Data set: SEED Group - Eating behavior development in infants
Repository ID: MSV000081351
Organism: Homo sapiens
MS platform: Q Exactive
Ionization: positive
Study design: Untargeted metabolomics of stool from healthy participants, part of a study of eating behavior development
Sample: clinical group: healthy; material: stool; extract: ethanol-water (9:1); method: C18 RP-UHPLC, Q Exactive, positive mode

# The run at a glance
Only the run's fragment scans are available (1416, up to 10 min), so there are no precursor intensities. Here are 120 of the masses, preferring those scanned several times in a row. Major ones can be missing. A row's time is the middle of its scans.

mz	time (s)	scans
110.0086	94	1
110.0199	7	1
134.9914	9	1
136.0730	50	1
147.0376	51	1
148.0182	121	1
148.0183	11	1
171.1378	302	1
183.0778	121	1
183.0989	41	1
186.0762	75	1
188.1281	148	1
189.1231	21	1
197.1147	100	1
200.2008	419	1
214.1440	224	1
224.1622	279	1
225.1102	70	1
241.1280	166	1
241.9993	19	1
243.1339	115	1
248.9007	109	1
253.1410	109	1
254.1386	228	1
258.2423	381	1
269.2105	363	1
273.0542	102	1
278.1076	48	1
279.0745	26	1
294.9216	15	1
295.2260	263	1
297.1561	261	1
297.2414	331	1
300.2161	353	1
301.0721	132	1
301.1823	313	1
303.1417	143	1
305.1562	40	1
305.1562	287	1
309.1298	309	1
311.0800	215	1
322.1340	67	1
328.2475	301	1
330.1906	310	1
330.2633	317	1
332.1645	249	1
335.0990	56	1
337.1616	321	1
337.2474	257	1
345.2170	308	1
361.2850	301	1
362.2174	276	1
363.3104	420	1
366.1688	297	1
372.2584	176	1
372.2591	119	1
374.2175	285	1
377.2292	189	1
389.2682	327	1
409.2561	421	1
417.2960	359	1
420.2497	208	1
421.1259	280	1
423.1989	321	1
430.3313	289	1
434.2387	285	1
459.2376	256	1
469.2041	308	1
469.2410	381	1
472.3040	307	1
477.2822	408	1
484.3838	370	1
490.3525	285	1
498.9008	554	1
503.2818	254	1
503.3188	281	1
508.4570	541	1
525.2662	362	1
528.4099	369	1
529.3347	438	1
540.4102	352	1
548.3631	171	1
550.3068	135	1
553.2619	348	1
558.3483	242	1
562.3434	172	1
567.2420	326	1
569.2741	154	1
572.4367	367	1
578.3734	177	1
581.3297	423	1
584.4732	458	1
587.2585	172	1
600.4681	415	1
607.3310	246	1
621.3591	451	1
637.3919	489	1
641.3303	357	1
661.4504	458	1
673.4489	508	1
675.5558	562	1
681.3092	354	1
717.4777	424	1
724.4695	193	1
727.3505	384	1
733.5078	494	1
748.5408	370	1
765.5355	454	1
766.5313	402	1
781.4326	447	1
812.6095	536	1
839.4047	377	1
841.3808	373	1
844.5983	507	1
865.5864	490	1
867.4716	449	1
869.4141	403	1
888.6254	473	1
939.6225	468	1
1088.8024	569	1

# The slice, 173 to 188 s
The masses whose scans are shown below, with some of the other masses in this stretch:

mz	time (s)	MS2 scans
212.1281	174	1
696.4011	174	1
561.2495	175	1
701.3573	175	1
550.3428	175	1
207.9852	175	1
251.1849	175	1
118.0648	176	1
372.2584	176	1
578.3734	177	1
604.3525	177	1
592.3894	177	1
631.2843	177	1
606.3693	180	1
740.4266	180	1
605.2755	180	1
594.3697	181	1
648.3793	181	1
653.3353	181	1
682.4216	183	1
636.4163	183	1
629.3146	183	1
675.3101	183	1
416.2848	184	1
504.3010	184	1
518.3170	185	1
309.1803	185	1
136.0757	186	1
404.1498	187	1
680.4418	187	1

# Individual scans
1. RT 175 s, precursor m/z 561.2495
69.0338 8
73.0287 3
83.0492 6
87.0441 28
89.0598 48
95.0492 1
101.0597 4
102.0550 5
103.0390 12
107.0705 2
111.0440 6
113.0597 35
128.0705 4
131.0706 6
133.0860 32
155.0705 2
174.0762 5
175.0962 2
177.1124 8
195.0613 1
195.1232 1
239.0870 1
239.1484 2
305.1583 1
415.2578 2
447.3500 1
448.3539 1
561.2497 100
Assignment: Candidate ion formulas, none certain: C21H41N2O15+ 0.81. Under C21H41N2O15+: assigned product ions: 239.1484 C10H23O6+, 177.1124 C8H17O4+, 175.0962 C8H15O4+, 174.0762 C7H12NO4+, 131.0706 C6H11O3+, 128.0705 C6H10NO2+, 113.0597 C6H9O2+, 111.0440 C6H7O2+, 103.0390 C4H7O3+, 102.0550 C4H8NO2+, 101.0597 C5H9O2+, 89.0598 C4H9O2+, 87.0441 C4H7O2+, 83.0492 C5H7O+, 73.0287 C3H5O2+, 69.0338 C4H5O+. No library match.

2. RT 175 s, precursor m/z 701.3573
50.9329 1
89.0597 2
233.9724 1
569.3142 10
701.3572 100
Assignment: Ion C29H58NaO17+, likely [M+Na]+ of C29H58O17; structure open. This ion alone may not settle the call. (p = 0.89).
Peaks: 701.3572 C29H58NaO17+ precursor; 569.3142 C24H50NaO13+; 89.0597 C4H9O2+

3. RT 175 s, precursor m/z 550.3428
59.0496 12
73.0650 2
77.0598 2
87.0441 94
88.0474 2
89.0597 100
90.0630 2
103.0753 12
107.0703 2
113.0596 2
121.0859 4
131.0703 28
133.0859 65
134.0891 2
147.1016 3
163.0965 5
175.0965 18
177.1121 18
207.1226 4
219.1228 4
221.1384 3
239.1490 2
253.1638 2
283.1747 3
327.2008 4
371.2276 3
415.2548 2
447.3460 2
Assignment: Ion C23H52NO13+, likely [M+NH4]+ of C23H48O13; structure open. (p = 0.88).
Peaks: 219.1228 C10H19O5+; 207.1226 C9H19O5+; 177.1121 C8H17O4+; 175.0965 C8H15O4+; 163.0965 C7H15O4+; 131.0703 C6H11O3+; 121.0859 C5H13O3+; 103.0753 C5H11O2+; 89.0597 C4H9O2+; 87.0441 C4H7O2+; 59.0496 C3H7O+

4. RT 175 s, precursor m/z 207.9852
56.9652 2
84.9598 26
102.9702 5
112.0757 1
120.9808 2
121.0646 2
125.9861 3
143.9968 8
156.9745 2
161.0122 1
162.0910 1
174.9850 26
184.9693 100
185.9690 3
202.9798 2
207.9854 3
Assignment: Reads as inorganic or metal-containing ion. (p = 0.80)

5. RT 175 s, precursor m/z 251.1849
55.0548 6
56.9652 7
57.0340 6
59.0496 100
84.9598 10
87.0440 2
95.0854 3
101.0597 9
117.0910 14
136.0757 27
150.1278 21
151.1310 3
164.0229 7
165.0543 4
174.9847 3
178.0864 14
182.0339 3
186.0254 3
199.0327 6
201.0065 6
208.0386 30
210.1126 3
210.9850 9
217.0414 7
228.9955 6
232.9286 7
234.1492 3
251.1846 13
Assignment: Ion C12H27O5+, likely [M+H]+ of C12H26O5; structure open. (p = 0.86). Class: Organooxygen compounds.
Ranked candidates for C12H26O5 [M+H]+: Tetrapropylene glycol, CC(O)COC(C)COC(C)COC(C)CO, p=48%; CC(O)COC(C)COCC(C)OCC(C)O, p=6%; something else, p=46%
Peaks: 251.1846 C12H27O5+ precursor; 117.0910 C6H13O2+; 101.0597 C5H9O2+; 59.0496 C3H7O+; 57.0340 C3H5O+; 55.0548 C4H7+

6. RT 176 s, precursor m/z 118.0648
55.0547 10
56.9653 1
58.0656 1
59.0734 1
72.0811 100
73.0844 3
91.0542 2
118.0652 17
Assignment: Ion formula C8H8N+; adduct and structure open. Much of the strong signal is not assigned to this ion.

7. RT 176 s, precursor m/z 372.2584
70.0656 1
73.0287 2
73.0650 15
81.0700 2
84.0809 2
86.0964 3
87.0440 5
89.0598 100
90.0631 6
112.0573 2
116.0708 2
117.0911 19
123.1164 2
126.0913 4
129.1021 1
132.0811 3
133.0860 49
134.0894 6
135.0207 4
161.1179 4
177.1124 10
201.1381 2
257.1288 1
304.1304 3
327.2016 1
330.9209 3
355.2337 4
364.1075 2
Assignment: [M+NH4]+ of C16H34O8, probably CCOCCOCCOCCOCCOCCOCCOCCO. (p = 0.71). Class: Organooxygen compounds.
Ranked candidates for C16H34O8 [M+NH4]+: CCOCCOCCOCCOCCOCCOCCOCCO, p=71%; something else, p=29%
Peaks: 355.2337 C16H35O8+; 177.1124 C8H17O4+; 161.1179 C8H17O3+ (*CCOCCOCCOCC); 117.0911 C6H13O2+ (*CCOCCOCC); 89.0598 C4H9O2+; 87.0440 C4H7O2+; 73.0650 C4H9O+ (*CCOCC)

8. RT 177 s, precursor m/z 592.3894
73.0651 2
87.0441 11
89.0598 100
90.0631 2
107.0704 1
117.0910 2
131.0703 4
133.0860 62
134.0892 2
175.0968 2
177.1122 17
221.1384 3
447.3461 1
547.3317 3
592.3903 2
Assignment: Ion C26H58NO13+, likely [M+NH4]+ of C26H54O13; structure open. (p = 0.77). Class: Organooxygen compounds.
Ranked candidates for C26H54O13 [M+NH4]+: CCOCCOCCOCCOCCOCCOCCOCCOCCOCCOCCOCCOCCO, p=43%; OCCOCCOCCOCCOCCOCCCCOCCOCCOCCOCCOCCOCCO, p=5%; something else, p=52%
Peaks: 592.3903 C26H58NO13+ precursor; 177.1122 C8H17O4+; 89.0598 C4H9O2+; 87.0441 C4H7O2+

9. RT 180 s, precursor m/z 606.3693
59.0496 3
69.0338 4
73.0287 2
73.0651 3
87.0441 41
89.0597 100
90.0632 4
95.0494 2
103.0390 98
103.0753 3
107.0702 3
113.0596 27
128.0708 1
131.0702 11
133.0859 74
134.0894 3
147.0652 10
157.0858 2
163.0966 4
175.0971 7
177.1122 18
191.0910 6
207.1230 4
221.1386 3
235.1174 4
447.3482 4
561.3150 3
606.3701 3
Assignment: Ion C26H56NO14+, likely [M+NH4]+ of C26H52O14; structure open. (p = 0.99).
Ranked candidates for C26H52O14 [M+NH4]+: CCOC(=O)COCCOCCOCCOCCOCCOCCOCCOCCOCCOCCOCCO (in silico), p=11%; COC(=O)CCOCCOCCOCCOCCOCCOCCOCCOCCOCCOCCOCCO, p=6%; something else, p=83%
Peaks: 606.3701 C26H56NO14+ precursor; 235.1174 C10H19O6+; 207.1230 C9H19O5+; 191.0910 C8H15O5+; 177.1122 C8H17O4+; 175.0971 C8H15O4+; 147.0652 C6H11O4+; 131.0702 C6H11O3+; 113.0596 C6H9O2+; 103.0390 C4H7O3+; 89.0597 C4H9O2+; 87.0441 C4H7O2+; 69.0338 C4H5O+

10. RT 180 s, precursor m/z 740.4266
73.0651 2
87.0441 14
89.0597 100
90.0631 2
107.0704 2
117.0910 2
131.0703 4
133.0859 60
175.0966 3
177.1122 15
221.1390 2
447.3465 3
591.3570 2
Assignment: Small ions: 89.0597 C4H9O2+, 87.0441 C4H7O2+. Possible markers: 89.0597 (polyethylene glycol unit). Candidate ion formulas, none certain: C31H66NO18+ 0.40. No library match.

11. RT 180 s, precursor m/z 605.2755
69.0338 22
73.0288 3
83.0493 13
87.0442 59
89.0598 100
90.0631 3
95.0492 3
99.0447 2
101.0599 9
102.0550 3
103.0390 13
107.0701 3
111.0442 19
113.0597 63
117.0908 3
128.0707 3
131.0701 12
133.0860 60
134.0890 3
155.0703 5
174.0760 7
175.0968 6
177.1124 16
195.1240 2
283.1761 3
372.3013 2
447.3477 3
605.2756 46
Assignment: Candidate ion formulas, none certain: C23H45N2O16+ 0.71. Under C23H45N2O16+: assigned product ions: 177.1124 C8H17O4+, 175.0968 C8H15O4+, 174.0760 C7H12NO4+, 155.0703 C8H11O3+, 131.0701 C6H11O3+, 113.0597 C6H9O2+, 111.0442 C6H7O2+, 103.0390 C4H7O3+, 101.0599 C5H9O2+, 89.0598 C4H9O2+, 87.0442 C4H7O2+, 83.0493 C5H7O+, 69.0338 C4H5O+. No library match.

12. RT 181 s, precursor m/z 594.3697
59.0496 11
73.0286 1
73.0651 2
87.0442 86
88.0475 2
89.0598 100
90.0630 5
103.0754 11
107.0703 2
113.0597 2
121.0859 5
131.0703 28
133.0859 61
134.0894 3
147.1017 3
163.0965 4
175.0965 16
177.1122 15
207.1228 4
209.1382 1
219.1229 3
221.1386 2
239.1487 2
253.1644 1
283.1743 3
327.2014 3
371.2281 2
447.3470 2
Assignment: Ion C25H56NO14+, likely [M+NH4]+ of C25H52O14; structure open. (p = 0.81).
Peaks: 177.1122 C8H17O4+; 175.0965 C8H15O4+; 131.0703 C6H11O3+; 121.0859 C5H13O3+; 103.0754 C5H11O2+; 89.0598 C4H9O2+; 87.0442 C4H7O2+; 59.0496 C3H7O+

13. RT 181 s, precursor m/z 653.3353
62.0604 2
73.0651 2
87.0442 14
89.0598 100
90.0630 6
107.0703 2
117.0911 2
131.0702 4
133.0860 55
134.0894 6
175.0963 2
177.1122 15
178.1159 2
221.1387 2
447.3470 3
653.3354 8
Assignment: Small ions: 89.0598 C4H9O2+, 87.0442 C4H7O2+. Possible markers: 89.0598 (polyethylene glycol unit). Formula: undetermined. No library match.

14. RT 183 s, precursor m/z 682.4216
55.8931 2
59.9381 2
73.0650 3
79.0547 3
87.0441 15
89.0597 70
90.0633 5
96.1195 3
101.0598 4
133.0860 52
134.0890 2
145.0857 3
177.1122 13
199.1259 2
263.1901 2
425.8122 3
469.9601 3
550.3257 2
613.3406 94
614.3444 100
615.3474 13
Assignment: Tentative composition C29H64NO16+. A better scan would help confirm this. Much of the strong signal is not assigned to this ion.

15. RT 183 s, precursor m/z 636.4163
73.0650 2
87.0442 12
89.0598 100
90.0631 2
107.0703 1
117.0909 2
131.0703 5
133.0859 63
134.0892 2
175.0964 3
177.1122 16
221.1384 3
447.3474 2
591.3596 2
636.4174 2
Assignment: Ion C28H62NO14+, likely [M+NH4]+ of C28H58O14; structure open. (p = 0.94). Class: Organooxygen compounds.
Ranked candidates for C28H58O14 [M+NH4]+: CCOCCOCCOCCOCCOCCOCCOCCOCCOCCOCCOCCOCCOCCO, p=19%; OCCOCCOCCOCCOCCOCCOCCCCOCCOCCOCCOCCOCCOCCO (in silico), p=13%; something else, p=68%
Peaks: 636.4174 C28H62NO14+ precursor; 177.1122 C8H17O4+; 131.0703 C6H11O3+; 89.0598 C4H9O2+; 87.0442 C4H7O2+

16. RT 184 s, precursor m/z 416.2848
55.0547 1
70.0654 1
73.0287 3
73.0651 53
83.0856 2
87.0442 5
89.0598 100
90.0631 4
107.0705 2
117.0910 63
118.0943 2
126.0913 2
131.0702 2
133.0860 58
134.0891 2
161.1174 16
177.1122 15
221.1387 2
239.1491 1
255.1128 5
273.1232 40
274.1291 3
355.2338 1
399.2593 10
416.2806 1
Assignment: Tentatively 3,6,9,12,15,18,21,24-octaoxahexacosan-1-ol, CCOCCOCCOCCOCCOCCOCCOCCOCCO (C18H38O9, [M+NH4]+). (p = 0.53). Class: Organooxygen compounds.
Ranked candidates for C18H38O9 [M+NH4]+: 3,6,9,12,15,18,21,24-octaoxahexacosan-1-ol, CCOCCOCCOCCOCCOCCOCCOCCOCCO, p=53%; OCCOCCOCCOCCCCOCCOCCOCCOCCO, p=3%; something else, p=44%
Peaks: 416.2806 C18H42NO9+ precursor; 399.2593 C18H39O9+; 177.1122 C8H17O4+; 161.1174 C8H17O3+; 117.0910 C6H13O2+; 89.0598 C4H9O2+; 87.0442 C4H7O2+; 73.0651 C4H9O+

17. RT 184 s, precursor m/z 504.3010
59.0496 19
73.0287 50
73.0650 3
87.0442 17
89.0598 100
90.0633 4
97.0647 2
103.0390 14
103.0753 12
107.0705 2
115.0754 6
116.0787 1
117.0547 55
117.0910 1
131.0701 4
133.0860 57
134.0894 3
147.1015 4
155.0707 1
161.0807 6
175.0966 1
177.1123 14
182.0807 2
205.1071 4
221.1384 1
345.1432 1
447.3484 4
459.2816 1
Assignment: Tentative composition C21H46NO12+. (p = 0.65).
Ranked candidates for C21H42O12 [M+NH4]+: O=C(O)CCOCCOCCOCCOCCOCCOCCOCCOCCOCCO, p=14%; O=COCCOCCOCCOCCOCCOCCOCCOCCOCCOCCO (in silico), p=9%; COC(=O)COCCOCCOCCOCCOCCOCCOCCOCCOCCO, p=4%; something else, p=73%
Peaks: 205.1071 C9H17O5+; 177.1123 C8H17O4+; 161.0807 C7H13O4+; 147.1015 C7H15O3+; 131.0701 C6H11O3+; 117.0547 C5H9O3+; 115.0754 C6H11O2+; 103.0753 C5H11O2+; 103.0390 C4H7O3+; 89.0598 C4H9O2+; 87.0442 C4H7O2+; 73.0287 C3H5O2+; 59.0496 C3H7O+

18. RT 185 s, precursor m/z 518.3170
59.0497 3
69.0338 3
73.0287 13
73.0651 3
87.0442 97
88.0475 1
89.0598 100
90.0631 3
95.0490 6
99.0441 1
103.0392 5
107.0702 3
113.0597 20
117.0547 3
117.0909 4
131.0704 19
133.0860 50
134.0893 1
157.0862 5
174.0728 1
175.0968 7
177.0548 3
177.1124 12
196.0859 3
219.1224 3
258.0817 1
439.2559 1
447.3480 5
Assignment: Ion C22H48NO12+, likely [M+NH4]+ of C22H44O12; structure open. (p = 0.95).
Ranked candidates: COC(=O)CCOCCOCCOCCOCCOCCOCCOCCOCCOCCO as [M+NH4]+, p=10%; OCCOCCOCCOCCOCCOC=COCCOCCOCCOCCOCCO as [M+NH4]+ (in silico), p=7%; NOCCOCCOCCOCCOCCOCCOCCOCCOCCOCCOCCO as [M+H]+, p=3%; something else, p=80%
Peaks: 177.1124 C8H17O4+; 175.0968 C8H15O4+; 157.0862 C8H13O3+; 131.0704 C6H11O3+; 113.0597 C6H9O2+; 103.0392 C4H7O3+; 95.0490 C6H7O+; 89.0598 C4H9O2+; 87.0442 C4H7O2+; 73.0287 C3H5O2+

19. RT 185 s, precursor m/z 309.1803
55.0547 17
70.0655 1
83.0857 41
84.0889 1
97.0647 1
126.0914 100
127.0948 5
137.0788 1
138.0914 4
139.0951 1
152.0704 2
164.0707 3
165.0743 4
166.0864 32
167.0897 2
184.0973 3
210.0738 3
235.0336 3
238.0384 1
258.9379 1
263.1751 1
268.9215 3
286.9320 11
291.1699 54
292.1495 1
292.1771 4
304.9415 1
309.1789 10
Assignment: Tentative composition C16H25N2O4+. A better scan would help confirm this. (p = 0.76).
Peaks: 309.1789 C16H25N2O4+ precursor; 291.1699 C16H23N2O3+; 166.0864 C9H12NO2+; 126.0914 C7H12NO+; 83.0857 C6H11+; 55.0547 C4H7+

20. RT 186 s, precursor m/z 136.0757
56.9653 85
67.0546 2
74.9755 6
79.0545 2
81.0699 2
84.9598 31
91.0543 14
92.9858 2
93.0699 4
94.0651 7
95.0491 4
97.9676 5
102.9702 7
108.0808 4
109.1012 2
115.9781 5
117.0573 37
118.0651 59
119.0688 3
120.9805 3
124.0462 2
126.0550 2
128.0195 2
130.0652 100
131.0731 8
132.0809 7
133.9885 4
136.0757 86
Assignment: Tentative composition C8H10NO+.

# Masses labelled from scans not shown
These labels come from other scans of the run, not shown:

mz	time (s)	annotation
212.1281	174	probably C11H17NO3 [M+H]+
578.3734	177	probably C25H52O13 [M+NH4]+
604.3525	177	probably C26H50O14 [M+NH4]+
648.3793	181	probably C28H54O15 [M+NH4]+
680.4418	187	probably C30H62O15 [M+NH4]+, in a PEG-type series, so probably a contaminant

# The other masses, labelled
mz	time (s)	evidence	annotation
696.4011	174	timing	probably [M+NH4]+ of the molecule that gives 701.3573 (C29H58O17)
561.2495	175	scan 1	not assigned
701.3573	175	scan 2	probably C29H58O17 [M+Na]+
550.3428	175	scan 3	probably C23H48O13 [M+NH4]+, in a PEG-type series, so probably a contaminant
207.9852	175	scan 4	probably an inorganic or metal-containing ion
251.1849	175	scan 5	probably C12H26O5 [M+H]+
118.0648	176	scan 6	probably C8H8N+ (the spectrum may be mixed)
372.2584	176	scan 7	likely CCOCCOCCOCCOCCOCCOCCOCCO, C16H34O8 [M+NH4]+, usually a lab contaminant
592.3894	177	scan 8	probably C26H54O13 [M+NH4]+, in a PEG-type series, so probably a contaminant
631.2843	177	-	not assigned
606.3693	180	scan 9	probably C26H52O14 [M+NH4]+
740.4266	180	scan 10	not assigned
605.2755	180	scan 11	not assigned
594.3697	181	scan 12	probably C25H52O14 [M+NH4]+, in a PEG-type series, so probably a contaminant
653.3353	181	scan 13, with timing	probably [M+Na]+ of the molecule that gives 648.3793 (C28H54O15)
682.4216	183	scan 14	tentatively C29H64NO16+ (the spectrum may be mixed)
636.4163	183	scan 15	probably C28H58O14 [M+NH4]+, in a PEG-type series, so probably a contaminant
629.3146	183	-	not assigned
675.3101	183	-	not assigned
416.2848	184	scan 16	tentatively 3,6,9,12,15,18,21,24-octaoxahexacosan-1-ol, C18H38O9 [M+NH4]+, usually a lab contaminant
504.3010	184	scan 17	tentatively C21H46NO12+
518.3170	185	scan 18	probably C22H44O12 [M+NH4]+
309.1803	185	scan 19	tentatively C16H25N2O4+
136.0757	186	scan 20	tentatively C8H10NO+
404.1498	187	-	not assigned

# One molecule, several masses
- At 175 s, 2 masses probably come from one molecule, C29H58O17: 701.3573 [M+Na]+ and 696.4011 [M+NH4]+.
- At 181 s, 2 masses probably come from one molecule, C28H54O15: 648.3793 [M+NH4]+ and 653.3353 [M+Na]+.